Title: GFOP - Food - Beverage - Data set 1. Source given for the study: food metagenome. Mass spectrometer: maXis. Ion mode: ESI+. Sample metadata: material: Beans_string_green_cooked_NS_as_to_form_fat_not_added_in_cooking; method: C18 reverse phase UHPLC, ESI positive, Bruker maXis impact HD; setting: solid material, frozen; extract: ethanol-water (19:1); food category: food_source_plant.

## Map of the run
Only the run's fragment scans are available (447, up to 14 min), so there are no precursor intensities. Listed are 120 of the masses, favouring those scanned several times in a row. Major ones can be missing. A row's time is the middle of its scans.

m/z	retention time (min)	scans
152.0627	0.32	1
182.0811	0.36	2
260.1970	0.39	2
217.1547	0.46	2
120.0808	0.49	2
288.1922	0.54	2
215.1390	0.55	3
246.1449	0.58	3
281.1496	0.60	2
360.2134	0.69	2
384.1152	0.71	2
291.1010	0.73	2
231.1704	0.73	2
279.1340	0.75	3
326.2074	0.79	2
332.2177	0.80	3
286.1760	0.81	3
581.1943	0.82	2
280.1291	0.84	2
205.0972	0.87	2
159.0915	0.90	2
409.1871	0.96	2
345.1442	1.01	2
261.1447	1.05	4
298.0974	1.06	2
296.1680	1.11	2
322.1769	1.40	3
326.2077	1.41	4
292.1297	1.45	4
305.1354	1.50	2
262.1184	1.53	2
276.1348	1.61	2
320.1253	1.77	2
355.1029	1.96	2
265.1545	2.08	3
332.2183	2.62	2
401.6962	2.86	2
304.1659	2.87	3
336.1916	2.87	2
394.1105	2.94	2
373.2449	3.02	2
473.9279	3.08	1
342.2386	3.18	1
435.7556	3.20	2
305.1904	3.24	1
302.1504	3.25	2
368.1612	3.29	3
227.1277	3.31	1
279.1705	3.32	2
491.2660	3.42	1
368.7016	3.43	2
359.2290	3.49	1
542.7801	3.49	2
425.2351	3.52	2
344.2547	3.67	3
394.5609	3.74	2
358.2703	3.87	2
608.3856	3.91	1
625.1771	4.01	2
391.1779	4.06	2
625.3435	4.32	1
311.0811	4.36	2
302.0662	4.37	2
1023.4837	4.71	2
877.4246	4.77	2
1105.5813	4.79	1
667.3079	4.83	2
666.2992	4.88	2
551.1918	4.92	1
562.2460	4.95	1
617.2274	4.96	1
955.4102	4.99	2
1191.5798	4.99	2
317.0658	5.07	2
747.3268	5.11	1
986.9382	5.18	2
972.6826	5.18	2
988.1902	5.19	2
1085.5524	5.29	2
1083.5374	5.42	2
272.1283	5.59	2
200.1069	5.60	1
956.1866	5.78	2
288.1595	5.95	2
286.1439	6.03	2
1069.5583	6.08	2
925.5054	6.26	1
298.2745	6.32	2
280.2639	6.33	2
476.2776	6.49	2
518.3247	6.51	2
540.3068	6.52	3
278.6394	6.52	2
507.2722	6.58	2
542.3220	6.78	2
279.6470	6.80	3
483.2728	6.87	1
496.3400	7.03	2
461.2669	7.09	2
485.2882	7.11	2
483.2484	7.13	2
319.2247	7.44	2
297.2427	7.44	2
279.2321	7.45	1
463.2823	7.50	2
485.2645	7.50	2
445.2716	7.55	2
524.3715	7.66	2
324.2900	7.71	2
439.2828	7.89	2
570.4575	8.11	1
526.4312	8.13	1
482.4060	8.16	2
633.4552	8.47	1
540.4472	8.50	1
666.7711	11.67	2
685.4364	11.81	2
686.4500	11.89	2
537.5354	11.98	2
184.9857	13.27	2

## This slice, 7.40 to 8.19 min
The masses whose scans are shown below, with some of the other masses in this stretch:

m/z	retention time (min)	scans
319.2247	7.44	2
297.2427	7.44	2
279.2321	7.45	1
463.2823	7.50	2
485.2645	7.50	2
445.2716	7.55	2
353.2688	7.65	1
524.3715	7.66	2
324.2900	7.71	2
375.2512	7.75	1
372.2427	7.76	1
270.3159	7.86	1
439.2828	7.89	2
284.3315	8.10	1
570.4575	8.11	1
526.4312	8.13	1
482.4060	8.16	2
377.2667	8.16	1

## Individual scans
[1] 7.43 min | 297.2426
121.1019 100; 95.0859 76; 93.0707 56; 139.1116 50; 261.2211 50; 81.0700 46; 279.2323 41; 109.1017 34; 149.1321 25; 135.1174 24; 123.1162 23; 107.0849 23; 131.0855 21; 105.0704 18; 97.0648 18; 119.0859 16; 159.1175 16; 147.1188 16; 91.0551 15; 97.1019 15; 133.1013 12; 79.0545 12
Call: A weak lead: FA 18:2;O, C18H32O3, [M+H]+. (p = 0.54).
Assigned peaks: 279.2323 C18H31O2+ (H2O lost); 261.2211 C18H29O+ (2 H2O lost); 159.1175 C12H15+; 149.1321 C11H17+; 139.1116 C9H15O+; 135.1174 C10H15+; 133.1013 C10H13+; 131.0855 C10H11+; 123.1162 C9H15+; 121.1019 C9H13+; 119.0859 C9H11+; 109.1017 C8H13+; 107.0849 C8H11+; 105.0704 C8H9+; 97.1019 C7H13+; 97.0648 C6H9O+; 95.0859 C7H11+; 93.0707 C7H9+; 91.0551 C7H7+; 81.0700 C6H9+; 79.0545 C6H7+

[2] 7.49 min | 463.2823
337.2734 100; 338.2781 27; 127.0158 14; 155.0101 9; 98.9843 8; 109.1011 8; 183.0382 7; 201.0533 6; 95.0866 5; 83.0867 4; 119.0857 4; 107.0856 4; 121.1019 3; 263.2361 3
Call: Tentatively CCCCCC=CCC=CCCCCCCCC(=O)OCC(O)COP(=O)(O)OCC or a related isomer (C23H43O7P, [M+H]+). (p = 0.53). Class: Glycerophospholipids.
Assigned peaks: 337.2734 C21H37O3+; 201.0533 C5H14O6P+; 155.0101 C3H8O5P+; 127.0158 C2H8O4P+; 109.1011 C8H13+; 98.9843 H4O4P+; 95.0866 C7H11+
Candidates for C23H43O7P [M+H]+, with the chance of each: 0.41 CCCCCC=CCC=CCCCCCCCC(=O)OCC(O)COP(=O)(O)OCC; 0.05 CCCCCC=CCC=CCCCCCCCC(=O)OC(CO)COP(=O)(O)OCC (in silico); 0.54 not listed

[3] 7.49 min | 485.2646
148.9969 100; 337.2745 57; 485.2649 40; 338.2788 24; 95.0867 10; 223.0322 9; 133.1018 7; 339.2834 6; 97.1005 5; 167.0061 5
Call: Appears at about the same time as scan 2, and the two masses fit one molecule, C23H43O7P, as [M+H]+ there and [M+Na]+ here. Tentatively CCCCCC=CCC=CCCCCCCCC(=O)OCC(O)COP(=O)(O)OCC or a related isomer (C23H43O7P, [M+Na]+). (p = 0.52). Class: Glycerophospholipids.
Assigned peaks: 485.2649 C23H43NaO7P+ (precursor); 337.2745 C21H37O3+; 148.9969 C2H7NaO4P+; 133.1018 C10H13+; 97.1005 C7H13+
Candidates for C23H43O7P [M+Na]+, with the chance of each: 0.35 CCCCCC=CCC=CCCCCCCCC(=O)OCC(O)COP(=O)(O)OCC; 0.07 CCCCCC=CCC=CCCCCCCCC(=O)OCC(O)COP(=O)(OC)OC (in silico); 0.58 not listed

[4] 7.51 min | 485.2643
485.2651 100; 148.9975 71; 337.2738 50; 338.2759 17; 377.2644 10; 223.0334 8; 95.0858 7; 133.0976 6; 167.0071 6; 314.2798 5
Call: Appears at about the same time as scan 2, and the two masses fit one molecule, C23H43O7P, as [M+H]+ there and [M+Na]+ here. Tentatively CCCCCC=CCC=CCCCCCCCC(=O)OCC(O)COP(=O)(O)OCC or a related isomer (C23H43O7P, [M+Na]+). (p = 0.52). Class: Glycerophospholipids.
Assigned peaks: 485.2651 C23H43NaO7P+ (precursor); 337.2738 C21H37O3+; 148.9975 C2H7NaO4P+; 95.0858 C7H11+
Candidates for C23H43O7P [M+Na]+, with the chance of each: 0.35 CCCCCC=CCC=CCCCCCCCC(=O)OCC(O)COP(=O)(O)OCC; 0.07 CCCCCC=CCC=CCCCCCCCC(=O)OCC(O)COP(=O)(OC)OC (in silico); 0.58 not listed

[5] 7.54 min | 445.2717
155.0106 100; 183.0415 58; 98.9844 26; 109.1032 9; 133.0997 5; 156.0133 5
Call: Appears at about the same time as scan 2, and the two masses fit one molecule, C23H43O7P, as [M+H]+ there and [M+H-H2O]+ here. That would make the ion C23H42O6P+.
Assigned peaks: 183.0415 C5H12O5P+; 155.0106 C3H8O5P+; 98.9844 H4O4P+

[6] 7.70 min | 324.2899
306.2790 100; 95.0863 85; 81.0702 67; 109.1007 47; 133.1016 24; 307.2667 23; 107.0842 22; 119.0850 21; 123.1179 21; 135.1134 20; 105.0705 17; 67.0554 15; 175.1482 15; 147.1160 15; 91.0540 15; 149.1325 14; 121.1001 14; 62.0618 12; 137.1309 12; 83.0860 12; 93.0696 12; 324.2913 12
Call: Ion C20H38NO2+, likely [M+H]+ of C20H37NO2; structure open. (p = 0.98).
Assigned peaks: 324.2913 C20H38NO2+ (precursor); 306.2790 C20H36NO+ (H2O lost); 175.1482 C13H19+; 149.1325 C11H17+; 133.1016 C10H13+; 123.1179 C9H15+; 119.0850 C9H11+; 109.1007 C8H13+; 105.0705 C8H9+; 95.0863 C7H11+; 93.0696 C7H9+; 91.0540 C7H7+; 83.0860 C6H11+; 81.0702 C6H9+

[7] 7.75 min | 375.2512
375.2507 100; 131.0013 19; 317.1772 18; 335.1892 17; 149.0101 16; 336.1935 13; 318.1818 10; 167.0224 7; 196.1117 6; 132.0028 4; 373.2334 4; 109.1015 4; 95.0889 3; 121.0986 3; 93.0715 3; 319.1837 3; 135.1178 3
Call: Ion formula C21H36NaO4+; adduct and structure open. This ion alone may not settle the call.

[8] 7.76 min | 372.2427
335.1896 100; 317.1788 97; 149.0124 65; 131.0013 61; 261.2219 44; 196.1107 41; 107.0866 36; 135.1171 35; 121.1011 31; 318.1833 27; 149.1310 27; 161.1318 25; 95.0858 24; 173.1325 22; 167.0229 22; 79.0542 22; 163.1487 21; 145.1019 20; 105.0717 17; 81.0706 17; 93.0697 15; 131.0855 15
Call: Small ions: 173.1325 C13H17+, 163.1487 C12H19+, 135.1171 C10H15+, 131.0855 C10H11+, 121.1011 C9H13+, 95.0858 C7H11+, 93.0697 C7H9+, 79.0542 C6H7+.

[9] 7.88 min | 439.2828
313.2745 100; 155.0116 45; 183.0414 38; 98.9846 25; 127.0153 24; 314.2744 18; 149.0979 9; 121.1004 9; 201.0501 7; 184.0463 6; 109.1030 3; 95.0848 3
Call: Tentatively CCCCCCCCCCCCCCCC(=O)OCC(O)COP(=O)(O)OCC or a related isomer (C21H43O7P, [M+H]+). (p = 0.69). Class: Glycerophospholipids.
Assigned peaks: 313.2745 C19H37O3+; 183.0414 C5H12O5P+; 127.0153 C2H8O4P+; 121.1004 C9H13+; 98.9846 H4O4P+

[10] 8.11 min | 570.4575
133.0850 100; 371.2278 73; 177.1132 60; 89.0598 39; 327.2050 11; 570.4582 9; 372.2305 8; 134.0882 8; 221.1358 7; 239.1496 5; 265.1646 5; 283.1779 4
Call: Ion C29H64NO9+, likely [M+NH4]+ of C29H60O9; structure open. (p = 0.94). Class: Organooxygen compounds.
Assigned peaks: 570.4582 C29H64NO9+ (precursor); 371.2278 C16H35O9+; 265.1646 C12H25O6+; 239.1496 C10H23O6+; 177.1132 C8H17O4+; 89.0598 C4H9O2+
Candidates for C29H60O9 [M+NH4]+, with the chance of each: 0.26 CCCCCCCCCCCC(C)OCCOCCOCCOCCOCCOCCOCCOCCO; 0.14 CCCCCCCCCCCCCOCCOCCOCCOCCOCCOCCOCCOCCO; 0.04 CCCCCCCCCCC(CC)OCCOCCOCCOCCOCCOCCOCCOCCO (in silico); 0.03 CCCCCCC(CCCCCC)OCCOCCOCCOCCOCCOCCOCCOCCO (in silico); 0.53 not listed

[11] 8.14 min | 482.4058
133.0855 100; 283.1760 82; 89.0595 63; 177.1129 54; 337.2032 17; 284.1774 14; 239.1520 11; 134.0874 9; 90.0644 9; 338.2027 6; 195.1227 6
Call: Ion C25H56NO7+, likely [M+NH4]+ of C25H52O7; structure open. (p = 0.87). Class: Organooxygen compounds.
Assigned peaks: 283.1760 C12H27O7+; 195.1227 C8H19O5+
Candidates for C25H52O7 [M+NH4]+, with the chance of each: 0.24 CCCCCCCCCCCCCOCCOCCOCCOCCOCCOCCO; 0.08 CCCCCCCCCCCC(C)OCCOCCOCCOCCOCCOCCO (in silico); 0.68 not listed

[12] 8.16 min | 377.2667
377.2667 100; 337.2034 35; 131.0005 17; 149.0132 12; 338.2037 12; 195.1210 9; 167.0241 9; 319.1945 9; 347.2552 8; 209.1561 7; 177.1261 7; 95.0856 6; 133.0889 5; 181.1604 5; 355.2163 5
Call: Ion formula C21H38NaO4+; adduct and structure open. This ion alone may not settle the call.

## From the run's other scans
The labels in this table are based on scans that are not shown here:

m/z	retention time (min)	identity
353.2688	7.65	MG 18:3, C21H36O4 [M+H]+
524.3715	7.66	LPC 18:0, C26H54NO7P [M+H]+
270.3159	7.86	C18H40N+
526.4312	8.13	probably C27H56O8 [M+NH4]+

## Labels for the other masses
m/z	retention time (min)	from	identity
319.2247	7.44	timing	probably [M+Na]+ of the molecule that gives 297.2427 (tentatively FA 18:2;O)
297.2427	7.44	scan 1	tentatively FA 18:2;O, C18H32O3 [M+H]+
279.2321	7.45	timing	probably [M+H-H2O]+ of the molecule that gives 297.2427 (tentatively FA 18:2;O)
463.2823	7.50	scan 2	tentatively CCCCCC=CCC=CCCCCCCCC(=O)OCC(O)COP(=O)(O)OCC or an isomer, C23H43O7P [M+H]+
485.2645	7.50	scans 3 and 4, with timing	probably [M+Na]+ of the molecule that gives 463.2823 (tentatively CCCCCC=CCC=CCCCCCCCC(=O)OCC(O)COP(=O)(O)OCC or an isomer)
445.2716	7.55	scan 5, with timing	probably [M+H-H2O]+ of the molecule that gives 463.2823 (tentatively CCCCCC=CCC=CCCCCCCCC(=O)OCC(O)COP(=O)(O)OCC or an isomer)
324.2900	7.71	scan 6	probably C20H37NO2 [M+H]+
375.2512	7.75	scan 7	probably C21H36NaO4+
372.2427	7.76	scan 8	no label
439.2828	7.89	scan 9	tentatively CCCCCCCCCCCCCCCC(=O)OCC(O)COP(=O)(O)OCC or an isomer, C21H43O7P [M+H]+
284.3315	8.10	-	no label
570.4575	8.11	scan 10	probably C29H60O9 [M+NH4]+
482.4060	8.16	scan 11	probably C25H52O7 [M+NH4]+
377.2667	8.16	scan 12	probably C21H38NaO4+

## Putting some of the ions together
- At 7.44 min, 3 masses probably come from one molecule, tentatively FA 18:2;O (C18H32O3): 297.2427 [M+H]+, 319.2247 [M+Na]+ and 279.2321 [M+H-H2O]+.
- At 7.50 min, 3 masses probably come from one molecule, tentatively CCCCCC=CCC=CCCCCCCCC(=O)OCC(O)COP(=O)(O)OCC or an isomer (C23H43O7P): 463.2823 [M+H]+, 485.2645 [M+Na]+ and 445.2716 [M+H-H2O]+.